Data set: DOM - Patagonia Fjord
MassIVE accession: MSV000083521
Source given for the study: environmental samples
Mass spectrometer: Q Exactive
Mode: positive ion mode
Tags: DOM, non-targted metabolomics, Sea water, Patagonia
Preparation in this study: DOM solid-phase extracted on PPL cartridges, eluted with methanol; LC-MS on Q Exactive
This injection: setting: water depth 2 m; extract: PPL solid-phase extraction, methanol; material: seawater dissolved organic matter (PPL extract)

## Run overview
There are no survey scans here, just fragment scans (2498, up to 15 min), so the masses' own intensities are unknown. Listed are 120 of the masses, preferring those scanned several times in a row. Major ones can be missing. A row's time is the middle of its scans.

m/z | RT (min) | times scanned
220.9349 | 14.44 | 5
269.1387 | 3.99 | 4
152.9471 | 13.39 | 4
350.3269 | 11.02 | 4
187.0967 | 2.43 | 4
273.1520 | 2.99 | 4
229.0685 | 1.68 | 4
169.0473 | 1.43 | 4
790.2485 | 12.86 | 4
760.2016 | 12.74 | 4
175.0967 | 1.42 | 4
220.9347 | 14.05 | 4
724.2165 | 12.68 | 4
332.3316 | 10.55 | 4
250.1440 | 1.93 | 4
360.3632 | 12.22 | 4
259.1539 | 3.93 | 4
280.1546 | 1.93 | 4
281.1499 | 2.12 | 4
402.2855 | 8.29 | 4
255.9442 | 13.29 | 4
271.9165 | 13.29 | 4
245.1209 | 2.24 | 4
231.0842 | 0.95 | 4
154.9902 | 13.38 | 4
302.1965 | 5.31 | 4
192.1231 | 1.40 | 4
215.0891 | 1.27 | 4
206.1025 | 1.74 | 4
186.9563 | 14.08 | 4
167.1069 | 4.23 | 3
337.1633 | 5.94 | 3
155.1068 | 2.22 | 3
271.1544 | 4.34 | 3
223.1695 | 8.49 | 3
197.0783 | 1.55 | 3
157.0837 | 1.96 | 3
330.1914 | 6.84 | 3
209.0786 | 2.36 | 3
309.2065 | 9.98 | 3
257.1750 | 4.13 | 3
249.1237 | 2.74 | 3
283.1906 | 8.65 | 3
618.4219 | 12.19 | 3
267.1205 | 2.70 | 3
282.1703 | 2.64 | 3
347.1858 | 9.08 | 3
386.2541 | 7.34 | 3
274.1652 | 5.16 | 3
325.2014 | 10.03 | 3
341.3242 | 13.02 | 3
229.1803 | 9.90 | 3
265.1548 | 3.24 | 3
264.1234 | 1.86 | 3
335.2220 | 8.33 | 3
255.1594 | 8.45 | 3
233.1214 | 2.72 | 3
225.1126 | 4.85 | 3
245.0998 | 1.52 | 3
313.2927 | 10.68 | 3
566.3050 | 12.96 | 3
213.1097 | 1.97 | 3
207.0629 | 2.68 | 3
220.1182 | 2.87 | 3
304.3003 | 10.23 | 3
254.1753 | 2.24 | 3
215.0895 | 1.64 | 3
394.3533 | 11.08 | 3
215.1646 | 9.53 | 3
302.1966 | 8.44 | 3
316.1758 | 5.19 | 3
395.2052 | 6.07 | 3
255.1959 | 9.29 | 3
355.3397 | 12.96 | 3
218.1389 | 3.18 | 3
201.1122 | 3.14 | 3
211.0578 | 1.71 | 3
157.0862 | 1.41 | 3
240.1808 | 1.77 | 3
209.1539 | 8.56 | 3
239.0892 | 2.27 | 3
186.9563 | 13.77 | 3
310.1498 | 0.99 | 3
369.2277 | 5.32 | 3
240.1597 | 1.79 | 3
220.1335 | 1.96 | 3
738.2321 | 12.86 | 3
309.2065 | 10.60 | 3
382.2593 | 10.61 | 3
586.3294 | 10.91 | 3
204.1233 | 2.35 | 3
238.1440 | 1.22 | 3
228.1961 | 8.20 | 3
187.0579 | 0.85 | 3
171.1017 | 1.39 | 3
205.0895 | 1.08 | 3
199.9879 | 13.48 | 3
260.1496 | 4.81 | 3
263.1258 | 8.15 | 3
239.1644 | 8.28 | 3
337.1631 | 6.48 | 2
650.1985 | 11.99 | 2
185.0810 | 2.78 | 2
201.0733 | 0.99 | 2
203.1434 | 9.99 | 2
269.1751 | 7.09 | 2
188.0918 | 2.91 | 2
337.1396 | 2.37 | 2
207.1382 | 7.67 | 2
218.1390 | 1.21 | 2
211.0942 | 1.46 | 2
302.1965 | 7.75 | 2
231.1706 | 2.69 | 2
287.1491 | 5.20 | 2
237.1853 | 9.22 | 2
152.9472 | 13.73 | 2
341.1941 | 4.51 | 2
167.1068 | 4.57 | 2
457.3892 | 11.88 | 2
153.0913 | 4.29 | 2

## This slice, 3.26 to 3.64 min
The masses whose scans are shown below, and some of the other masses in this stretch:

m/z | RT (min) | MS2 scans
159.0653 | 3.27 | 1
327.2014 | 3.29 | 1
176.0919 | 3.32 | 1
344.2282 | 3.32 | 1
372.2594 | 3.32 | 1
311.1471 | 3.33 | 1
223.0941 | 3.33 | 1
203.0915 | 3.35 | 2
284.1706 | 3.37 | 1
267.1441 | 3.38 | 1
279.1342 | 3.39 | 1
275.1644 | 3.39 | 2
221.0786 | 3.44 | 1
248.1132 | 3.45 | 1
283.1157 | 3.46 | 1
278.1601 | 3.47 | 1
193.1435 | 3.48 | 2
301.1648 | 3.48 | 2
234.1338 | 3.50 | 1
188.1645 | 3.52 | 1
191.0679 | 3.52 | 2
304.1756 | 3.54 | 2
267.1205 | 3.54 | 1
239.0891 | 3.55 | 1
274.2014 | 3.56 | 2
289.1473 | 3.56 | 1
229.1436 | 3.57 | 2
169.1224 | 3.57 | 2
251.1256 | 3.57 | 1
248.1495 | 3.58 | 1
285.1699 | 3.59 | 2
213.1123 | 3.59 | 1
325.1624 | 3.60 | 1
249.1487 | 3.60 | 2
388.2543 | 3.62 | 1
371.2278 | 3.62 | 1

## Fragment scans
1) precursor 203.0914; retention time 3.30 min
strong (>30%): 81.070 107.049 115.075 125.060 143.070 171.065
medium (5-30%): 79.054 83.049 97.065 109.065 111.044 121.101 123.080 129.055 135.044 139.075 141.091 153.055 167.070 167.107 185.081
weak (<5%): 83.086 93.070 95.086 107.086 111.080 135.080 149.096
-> The ion is C9H15O5+.
Fragment ions: 79.054: C6H7+ (C3H8O5 lost) | 81.070: C6H9+ (C3H6O5 lost) | 83.049: C5H7O+ (C4H8O4 lost) | 83.086: C6H11+ (C3H4O5 lost) | 93.070: C7H9+ (C2H6O5 lost) | 95.086: C7H11+ (C2H4O5 lost) | 97.065: C6H9O+ (C3H6O4 lost) | 107.049: C7H7O+ | 109.065: C7H9O+ (C2H6O4 lost) | 111.044: C6H7O2+ (C3H8O3 lost) | 111.080: C7H11O+ (C2H4O4 lost) | 115.075: C6H11O2+ (C3H4O3 lost) | 125.060: C7H9O2+ (C2H6O3 lost) | 129.055: C6H9O3+ (C3H6O2 lost) | 135.044: C8H7O2+ | 139.075: C8H11O2+ (CH2O2 + H2O lost) | 141.091: C8H13O2+ (CH2O3 lost) | 143.070: C7H11O3+ (C2H4O2 lost) | 153.055: C8H9O3+ | 167.070: C9H11O3+ (2 H2O lost) | 171.065: C8H11O4+ (CH4O lost) | 185.081: C9H13O4+ (H2O lost)

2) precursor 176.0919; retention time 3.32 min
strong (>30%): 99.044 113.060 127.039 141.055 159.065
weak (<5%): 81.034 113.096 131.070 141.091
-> Likely formula C7H10O4 ([M+NH4]+, ion C7H14NO4+).
Fragment ions: 81.034: C5H5O+ | 99.044: C5H7O2+ (C2H7NO2 lost) | 113.060: C6H9O2+ (CH5NO2 lost) | 127.039: C6H7O3+ | 141.055: C7H9O3+ (H2O + NH3 lost) | 159.065: C7H11O4+ (NH3 lost)

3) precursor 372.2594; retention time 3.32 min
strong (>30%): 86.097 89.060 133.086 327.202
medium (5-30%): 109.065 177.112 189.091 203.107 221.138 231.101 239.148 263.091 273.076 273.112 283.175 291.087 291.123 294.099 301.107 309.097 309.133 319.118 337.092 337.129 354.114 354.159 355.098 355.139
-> The ion is C16H38NO8+. Likely class: Organooxygen compounds.
Fragment ions: 89.060: C4H9O2+ | 109.065: C7H9O+ | 177.112: C8H17O4+ | 189.091: C12H13O2+ | 203.107: C13H15O2+ | 239.148: C10H23O6+ (C6H15NO2 lost) | 283.175: C12H27O7+ (C4H11NO lost) | 327.202: C14H31O8+ (C2H7N lost)

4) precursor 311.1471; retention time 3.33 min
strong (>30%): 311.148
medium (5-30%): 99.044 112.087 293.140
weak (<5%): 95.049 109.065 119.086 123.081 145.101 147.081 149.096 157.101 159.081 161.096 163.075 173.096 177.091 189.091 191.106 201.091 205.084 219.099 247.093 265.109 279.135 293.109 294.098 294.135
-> Small ions: 157.101 C12H13+, 145.101 C11H13+, 119.086 C9H11+, 112.087 C5H10N3+, 109.065 C7H9O+, 99.044 C5H7O2+, 95.049 C6H7O+.

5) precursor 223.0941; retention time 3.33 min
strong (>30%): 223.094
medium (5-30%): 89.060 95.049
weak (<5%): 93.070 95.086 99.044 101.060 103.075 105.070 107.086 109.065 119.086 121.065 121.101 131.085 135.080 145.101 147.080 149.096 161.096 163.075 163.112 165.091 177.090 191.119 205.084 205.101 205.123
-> Tentative composition C10H16NaO4+. This ion alone may not settle the call.
Fragment ions: 89.060: C4H9O2+ (C6H7NaO2 lost) | 93.070: C7H9+ (C3H7NaO4 lost) | 95.049: C6H7O+ (C4H9NaO3 lost) | 95.086: C7H11+ (C3H5NaO4 lost) | 99.044: C5H7O2+ (C5H9NaO2 lost) | 101.060: C5H9O2+ (C5H7NaO2 lost) | 103.075: C5H11O2+ (C5H5NaO2 lost) | 105.070: C8H9+ | 107.086: C8H11+ (C2H5NaO4 lost) | 109.065: C7H9O+ (C3H7NaO3 lost) | 119.086: C9H11+ | 121.065: C8H9O+ | 131.085: C10H11+ | 147.080: C10H11O+ | 163.075: C10H11O2+ | 165.091: C10H13O2+ | 205.084: C10H14NaO3+ (H2O lost) | 223.094: C10H16NaO4+ (precursor)

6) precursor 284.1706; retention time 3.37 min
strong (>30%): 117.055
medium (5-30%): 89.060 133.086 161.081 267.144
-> Tentatively COC(=O)COCCOCCOCCOCCO (C11H22O7, [M+NH4]+). Likely class: Carboxylic acids and derivatives.
Ranked candidates for C11H22O7 [M+NH4]+: COC(=O)COCCOCCOCCOCCO 0.69 | not listed 0.31
Fragment ions: 89.060: C4H9O2+ (C7H17NO5 lost) | 117.055: C5H9O3+ | 267.144: C11H23O7+ (NH3 lost)

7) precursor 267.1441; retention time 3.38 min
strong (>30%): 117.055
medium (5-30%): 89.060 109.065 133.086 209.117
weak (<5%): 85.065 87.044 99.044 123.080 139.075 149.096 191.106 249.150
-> Comes out with scan 6, and the two masses fit one molecule, C11H22O7, as [M+NH4]+ there and [M+H]+ here. So this ion is probably C11H23O7+.
Fragment ions: 89.060: C4H9O2+ (C7H14O5 lost) | 109.065: C7H9O+ | 117.055: C5H9O3+ (C6H14O4 lost)

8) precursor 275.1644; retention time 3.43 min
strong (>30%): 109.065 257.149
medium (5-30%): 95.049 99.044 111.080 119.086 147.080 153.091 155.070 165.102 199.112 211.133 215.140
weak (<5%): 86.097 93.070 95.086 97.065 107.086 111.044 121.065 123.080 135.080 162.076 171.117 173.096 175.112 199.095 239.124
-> Small ions: 155.070 C8H11O3+, 119.086 C9H11+, 111.080 C7H11O+, 109.065 C7H9O+, 99.044 C5H7O2+, 95.049 C6H7O+.

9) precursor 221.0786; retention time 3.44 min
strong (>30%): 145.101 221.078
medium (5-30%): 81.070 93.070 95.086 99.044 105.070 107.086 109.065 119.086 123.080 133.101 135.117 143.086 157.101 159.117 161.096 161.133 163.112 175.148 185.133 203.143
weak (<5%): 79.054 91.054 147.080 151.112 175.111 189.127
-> Tentative composition C10H14NaO4+. This ion alone may not settle the call.

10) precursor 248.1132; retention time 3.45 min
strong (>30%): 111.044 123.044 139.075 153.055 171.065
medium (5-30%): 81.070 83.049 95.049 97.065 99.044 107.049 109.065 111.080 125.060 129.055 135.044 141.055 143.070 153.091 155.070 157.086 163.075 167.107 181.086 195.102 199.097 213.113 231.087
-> Likely formula C10H14O6 ([M+NH4]+, ion C10H18NO6+).
Fragment ions: 81.070: C6H9+ (C4H9NO6 lost) | 83.049: C5H7O+ (C5H11NO5 lost) | 95.049: C6H7O+ (C4H11NO5 lost) | 97.065: C6H9O+ (C4H9NO5 lost) | 99.044: C5H7O2+ (C5H11NO4 lost) | 107.049: C7H7O+ | 109.065: C7H9O+ (C3H9NO5 lost) | 111.044: C6H7O2+ (C4H11NO4 lost) | 111.080: C7H11O+ (C3H7NO5 lost) | 123.044: C7H7O2+ | 125.060: C7H9O2+ (C3H9NO4 lost) | 129.055: C6H9O3+ (C4H9NO3 lost) | 135.044: C8H7O2+ | 139.075: C8H11O2+ (C2H7NO4 lost) | 141.055: C7H9O3+ (C3H9NO3 lost) | 143.070: C7H11O3+ (C3H7NO3 lost) | 153.055: C8H9O3+ | 153.091: C9H13O2+ (CH5NO4 lost) | 155.070: C8H11O3+ (C2H7NO3 lost) | 157.086: C8H13O3+ (C2H5NO3 lost) | 171.065: C8H11O4+ (C2H7NO2 lost) | 231.087: C10H15O6+ (NH3 lost)

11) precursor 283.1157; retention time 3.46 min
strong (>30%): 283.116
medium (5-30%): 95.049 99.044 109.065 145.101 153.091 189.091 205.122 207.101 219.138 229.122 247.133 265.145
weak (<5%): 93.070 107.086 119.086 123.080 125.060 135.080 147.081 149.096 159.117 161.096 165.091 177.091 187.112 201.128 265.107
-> Likely formula C12H20O6 ([M+Na]+, ion C12H20NaO6+). This ion alone may not settle the call.
Fragment ions: 93.070: C7H9+ (C5H11NaO6 lost) | 95.049: C6H7O+ (C6H13NaO5 lost) | 99.044: C5H7O2+ (C7H13NaO4 lost) | 107.086: C8H11+ (C4H9NaO6 lost) | 109.065: C7H9O+ (C5H11NaO5 lost) | 119.086: C9H11+ | 125.060: C7H9O2+ (C5H11NaO4 lost) | 145.101: C11H13+ | 147.081: C10H11O+ | 153.091: C9H13O2+ (C3H7NaO4 lost) | 161.096: C11H13O+ | 165.091: C10H13O2+ | 177.091: C11H13O2+ | 189.091: C12H13O2+ | 207.101: C12H15O3+ | 283.116: C12H20NaO6+ (precursor)

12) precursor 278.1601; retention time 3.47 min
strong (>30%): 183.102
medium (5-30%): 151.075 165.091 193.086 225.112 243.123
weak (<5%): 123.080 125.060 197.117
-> Appears at about the same time as scan 11, and the two masses fit one molecule, C12H20O6, as [M+Na]+ there and [M+NH4]+ here. So this ion is probably C12H24NO6+.
Fragment ions: 151.075: C9H11O2+ | 165.091: C10H13O2+ | 183.102: C10H15O3+ | 193.086: C11H13O3+ | 225.112: C12H17O4+ (2 H2O + NH3 lost) | 243.123: C12H19O5+ (H2O + NH3 lost)

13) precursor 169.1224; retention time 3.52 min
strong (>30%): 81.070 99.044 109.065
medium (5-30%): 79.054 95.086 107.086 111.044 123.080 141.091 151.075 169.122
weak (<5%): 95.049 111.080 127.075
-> Likely formula C10H16O2 ([M+H]+, ion C10H17O2+).
Ranked candidates for C10H16O2 [M+H]+: diosphenol, CC1=C(O)C(=O)C(C(C)C)CC1 0.05 | Geranic acid, CC(C)=CCCC(C)=CC(=O)O 0.05 | Massoia lactone, CCCCCC1CC=CC(=O)O1 0.04 | not listed 0.86
Fragment ions: 79.054: C6H7+ (C4H10O2 lost) | 81.070: C6H9+ (C4H8O2 lost) | 95.086: C7H11+ (C3H6O2 lost) | 99.044: C5H7O2+ (C5H10 lost) | 107.086: C8H11+ (C2H6O2 lost) | 109.065: C7H9O+ (C3H8O lost) | 111.044: C6H7O2+ (C4H10 lost) | 111.080: C7H11O+ (C3H6O lost) | 141.091: C8H13O2+ (C2H4 lost) | 169.122: C10H17O2+ (precursor)

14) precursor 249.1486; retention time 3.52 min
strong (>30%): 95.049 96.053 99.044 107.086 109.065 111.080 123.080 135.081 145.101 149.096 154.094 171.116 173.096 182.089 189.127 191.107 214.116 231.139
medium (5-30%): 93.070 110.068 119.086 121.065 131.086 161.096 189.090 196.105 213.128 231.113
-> The ion is C15H21O3+.
Fragment ions: 93.070: C7H9+ (C8H12O3 lost) | 95.049: C6H7O+ (C9H14O2 lost) | 99.044: C5H7O2+ (C10H14O lost) | 107.086: C8H11+ (C7H10O3 lost) | 109.065: C7H9O+ (C8H12O2 lost) | 111.080: C7H11O+ (C8H10O2 lost) | 119.086: C9H11+ (C6H10O3 lost) | 121.065: C8H9O+ (C7H12O2 lost) | 131.086: C10H11+ (C5H10O3 lost) | 145.101: C11H13+ (C4H8O3 lost) | 161.096: C11H13O+ (C4H8O2 lost) | 171.116: C13H15+ (C2H6O3 lost) | 173.096: C12H13O+ (C3H8O2 lost) | 189.127: C13H17O+ (C2H4O2 lost) | 191.107: C12H15O2+ (C3H6O lost) | 213.128: C15H17O+ (2 H2O lost) | 231.139: C15H19O2+ (H2O lost)

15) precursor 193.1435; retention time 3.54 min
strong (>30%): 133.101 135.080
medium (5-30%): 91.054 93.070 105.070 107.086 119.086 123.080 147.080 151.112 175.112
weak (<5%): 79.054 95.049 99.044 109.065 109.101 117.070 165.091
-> Likely formula C9H20O4 ([M+H]+, ion C9H21O4+). Some main peaks are unassigned, so the spectrum may be mixed.

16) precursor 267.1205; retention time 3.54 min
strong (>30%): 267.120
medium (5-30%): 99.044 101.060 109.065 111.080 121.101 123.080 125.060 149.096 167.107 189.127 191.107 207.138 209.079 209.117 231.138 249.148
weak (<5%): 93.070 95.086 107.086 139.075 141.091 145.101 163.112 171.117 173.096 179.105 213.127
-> Likely formula C12H20O5 ([M+Na]+, ion C12H20NaO5+).
Fragment ions: 93.070: C7H9+ (C5H11NaO5 lost) | 95.086: C7H11+ (C5H9NaO5 lost) | 99.044: C5H7O2+ (C7H13NaO3 lost) | 101.060: C5H9O2+ (C7H11NaO3 lost) | 107.086: C8H11+ (C4H9NaO5 lost) | 109.065: C7H9O+ (C5H11NaO4 lost) | 111.080: C7H11O+ (C5H9NaO4 lost) | 125.060: C7H9O2+ (C5H11NaO3 lost) | 139.075: C8H11O2+ (C4H9NaO3 lost) | 141.091: C8H13O2+ (C4H7NaO3 lost) | 145.101: C11H13+ | 163.112: C11H15O+ | 167.107: C10H15O2+ (C2H5NaO3 lost) | 173.096: C12H13O+ | 179.105: C9H16NaO2+ (C3H4O3 lost) | 191.107: C12H15O2+ | 209.079: C9H14NaO4+ (C3H6O lost) | 209.117: C12H17O3+ | 267.120: C12H20NaO5+ (precursor)

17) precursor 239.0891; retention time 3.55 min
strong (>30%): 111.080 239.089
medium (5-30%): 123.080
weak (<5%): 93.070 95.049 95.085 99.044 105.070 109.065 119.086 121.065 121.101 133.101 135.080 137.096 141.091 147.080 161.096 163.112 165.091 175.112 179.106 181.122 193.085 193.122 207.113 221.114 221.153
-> Likely formula C10H16O5 ([M+Na]+, ion C10H16NaO5+).
Fragment ions: 93.070: C7H9+ (C3H7NaO5 lost) | 95.049: C6H7O+ (C4H9NaO4 lost) | 95.085: C7H11+ (C3H5NaO5 lost) | 99.044: C5H7O2+ (C5H9NaO3 lost) | 105.070: C8H9+ | 109.065: C7H9O+ (C3H7NaO4 lost) | 111.080: C7H11O+ (C3H5NaO4 lost) | 119.086: C9H11+ | 121.065: C8H9O+ | 137.096: C9H13O+ (CH3NaO4 lost) | 141.091: C8H13O2+ (C2H3NaO3 lost) | 147.080: C10H11O+ | 165.091: C10H13O2+ | 239.089: C10H16NaO5+ (precursor)

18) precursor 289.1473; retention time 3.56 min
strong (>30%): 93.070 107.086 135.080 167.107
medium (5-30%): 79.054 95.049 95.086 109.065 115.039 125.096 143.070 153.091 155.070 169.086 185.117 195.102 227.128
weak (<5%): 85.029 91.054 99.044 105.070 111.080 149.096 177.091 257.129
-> Candidate ion formulas, none certain: C14H25O4S+, score 0.86. Top candidate: [M+H]+ of C14H24O4S. Assuming C14H25O4S+: fragments: 227.128 C12H19O4+, 195.102 C11H15O3+, 185.117 C10H17O3+, 169.086 C9H13O3+, 167.107 C10H15O2+, 155.070 C8H11O3+, 153.091 C9H13O2+, 143.070 C7H11O3+, 125.096 C8H13O+, 115.039 C5H7O3+, 111.080 C7H11O+, 109.065 C7H9O+, 107.086 C8H11+, 99.044 C5H7O2+, 95.086 C7H11+, 95.049 C6H7O+, 93.070 C7H9+, 91.054 C7H7+, 85.029 C4H5O2+, 79.054 C6H7+.

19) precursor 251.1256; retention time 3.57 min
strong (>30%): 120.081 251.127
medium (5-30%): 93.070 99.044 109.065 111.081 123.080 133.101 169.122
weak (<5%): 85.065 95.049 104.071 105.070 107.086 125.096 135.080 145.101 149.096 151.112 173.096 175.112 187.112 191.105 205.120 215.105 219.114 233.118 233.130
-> Small ions: 169.122 C10H17O2+, 151.112 C10H15O+, 120.081 C8H10N+, 111.081 C7H11O+, 109.065 C7H9O+, 99.044 C5H7O2+, 95.049 C6H7O+, 93.070 C7H9+, 85.065 C5H9O+. Possible markers: 120.081 (phenylalanine immonium).

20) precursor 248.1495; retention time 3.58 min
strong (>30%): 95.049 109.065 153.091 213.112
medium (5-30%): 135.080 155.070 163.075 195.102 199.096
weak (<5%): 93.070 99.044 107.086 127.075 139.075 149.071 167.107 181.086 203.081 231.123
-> The ion is C11H22NO5+.
Fragment ions: 93.070: C7H9+ | 95.049: C6H7O+ | 109.065: C7H9O+ | 139.075: C8H11O2+ | 153.091: C9H13O2+ | 155.070: C8H11O3+ | 163.075: C10H11O2+ | 167.107: C10H15O2+ | 181.086: C10H13O3+ | 195.102: C11H15O3+ (2 H2O + NH3 lost) | 199.096: C10H15O4+ | 213.112: C11H17O4+ (H2O + NH3 lost)

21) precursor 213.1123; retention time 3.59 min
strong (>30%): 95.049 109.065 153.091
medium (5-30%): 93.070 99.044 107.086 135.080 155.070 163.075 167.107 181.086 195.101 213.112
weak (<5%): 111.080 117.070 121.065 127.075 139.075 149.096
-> The ion is C11H17O4+. This scan alone may not settle the call.
Fragment ions: 93.070: C7H9+ (C4H8O4 lost) | 95.049: C6H7O+ (C5H10O3 lost) | 99.044: C5H7O2+ (C6H10O2 lost) | 107.086: C8H11+ (C3H6O4 lost) | 109.065: C7H9O+ (C4H8O3 lost) | 111.080: C7H11O+ (C4H6O3 lost) | 121.065: C8H9O+ (C3H8O3 lost) | 153.091: C9H13O2+ (C2H4O2 lost) | 155.070: C8H11O3+ (C3H6O lost) | 163.075: C10H11O2+ | 167.107: C10H15O2+ (CH2O2 lost) | 181.086: C10H13O3+ (CH4O lost) | 195.101: C11H15O3+ (H2O lost) | 213.112: C11H17O4+ (precursor)

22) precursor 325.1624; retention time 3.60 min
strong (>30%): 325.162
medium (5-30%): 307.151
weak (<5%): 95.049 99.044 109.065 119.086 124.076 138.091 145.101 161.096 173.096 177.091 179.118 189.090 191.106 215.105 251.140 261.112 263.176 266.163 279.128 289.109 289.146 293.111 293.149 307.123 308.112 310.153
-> Tentative composition C15H26NaO6+.

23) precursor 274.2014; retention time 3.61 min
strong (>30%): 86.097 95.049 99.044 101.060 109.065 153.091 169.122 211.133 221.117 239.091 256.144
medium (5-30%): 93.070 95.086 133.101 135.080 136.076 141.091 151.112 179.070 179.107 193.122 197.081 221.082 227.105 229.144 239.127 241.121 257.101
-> The ion is C14H28NO4+. This scan alone may not settle the call.
Fragment ions: 93.070: C7H9+ | 95.049: C6H7O+ | 95.086: C7H11+ (C7H17NO4 lost) | 99.044: C5H7O2+ (C9H21NO2 lost) | 101.060: C5H9O2+ (C9H19NO2 lost) | 109.065: C7H9O+ | 141.091: C8H13O2+ (C6H15NO2 lost) | 169.122: C10H17O2+ (C4H11NO2 lost) | 179.107: C11H15O2+ | 193.122: C12H17O2+ | 211.133: C12H19O3+ | 229.144: C12H21O4+ (C2H7N lost)

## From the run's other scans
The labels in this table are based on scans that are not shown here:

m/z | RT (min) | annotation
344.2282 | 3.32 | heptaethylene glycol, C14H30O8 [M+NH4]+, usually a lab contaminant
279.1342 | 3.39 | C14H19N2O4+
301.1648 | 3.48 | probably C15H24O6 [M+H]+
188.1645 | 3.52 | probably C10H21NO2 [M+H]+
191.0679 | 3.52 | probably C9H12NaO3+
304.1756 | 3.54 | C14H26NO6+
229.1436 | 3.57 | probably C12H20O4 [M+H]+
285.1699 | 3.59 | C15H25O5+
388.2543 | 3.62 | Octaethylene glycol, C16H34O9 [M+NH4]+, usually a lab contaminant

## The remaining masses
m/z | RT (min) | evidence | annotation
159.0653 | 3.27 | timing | probably [M+H]+ of the molecule that gives 176.0919 (C7H10O4)
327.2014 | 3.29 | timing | probably [M+H]+ of the molecule that gives 344.2282 (heptaethylene glycol), usually a lab contaminant
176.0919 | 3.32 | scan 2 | probably C7H10O4 [M+NH4]+
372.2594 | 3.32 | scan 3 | C16H38NO8+
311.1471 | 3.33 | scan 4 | unassigned
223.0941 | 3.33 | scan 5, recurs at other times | tentatively C10H16NaO4+ (perhaps background, or a peak's tail)
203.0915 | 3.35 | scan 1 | C9H15O5+
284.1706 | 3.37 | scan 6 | tentatively COC(=O)COCCOCCOCCOCCO, C11H22O7 [M+NH4]+, usually a lab contaminant
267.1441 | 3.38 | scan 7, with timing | probably [M+H]+ of the molecule that gives 284.1706 (tentatively COC(=O)COCCOCCOCCOCCO), usually a lab contaminant
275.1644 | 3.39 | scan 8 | unassigned
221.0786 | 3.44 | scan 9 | tentatively C10H14NaO4+
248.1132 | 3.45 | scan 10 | probably C10H14O6 [M+NH4]+
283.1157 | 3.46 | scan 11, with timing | probably [M+Na]+ of the molecule that gives 278.1601 (C12H20O6)
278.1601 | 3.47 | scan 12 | probably C12H20O6 [M+NH4]+
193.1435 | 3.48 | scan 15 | probably C9H20O4 [M+H]+ (the spectrum may be mixed)
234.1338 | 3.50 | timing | probably [M+NH4]+ of the molecule that gives 239.0891 (C10H16O5)
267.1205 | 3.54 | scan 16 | probably C12H20O5 [M+Na]+
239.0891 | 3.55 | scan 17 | probably C10H16O5 [M+Na]+
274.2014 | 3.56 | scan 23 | probably C14H28NO4+
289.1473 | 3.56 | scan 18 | unassigned
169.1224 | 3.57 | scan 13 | probably C10H16O2 [M+H]+
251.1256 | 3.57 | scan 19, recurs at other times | unassigned (perhaps background, or a peak's tail)
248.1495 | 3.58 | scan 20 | C11H22NO5+
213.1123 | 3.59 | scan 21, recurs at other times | probably C11H17O4+ (perhaps background, or a peak's tail)
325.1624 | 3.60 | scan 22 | tentatively C15H26NaO6+
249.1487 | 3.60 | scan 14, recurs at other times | C15H21O3+ (perhaps background, or a peak's tail)
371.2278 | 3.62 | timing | probably [M+H]+ of the molecule that gives 388.2543 (Octaethylene glycol), usually a lab contaminant

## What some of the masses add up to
- At 3.32 min, 2 masses probably come from one molecule, C7H10O4: 176.0919 [M+NH4]+ and 159.0653 [M+H]+.
- At 3.32 min, 2 masses probably come from one molecule, heptaethylene glycol (C14H30O8), usually a lab contaminant: 344.2282 [M+NH4]+ and 327.2014 [M+H]+.
- At 3.37 min, 2 masses probably come from one molecule, tentatively COC(=O)COCCOCCOCCOCCO (C11H22O7), usually a lab contaminant: 284.1706 [M+NH4]+ and 267.1441 [M+H]+.
- At 3.47 min, 2 masses probably come from one molecule, C12H20O6: 278.1601 [M+NH4]+ and 283.1157 [M+Na]+.
- At 3.55 min, 2 masses probably come from one molecule, C10H16O5: 239.0891 [M+Na]+ and 234.1338 [M+NH4]+.
- At 3.62 min, 2 masses probably come from one molecule, Octaethylene glycol (C16H34O9), usually a lab contaminant: 388.2543 [M+NH4]+ and 371.2278 [M+H]+.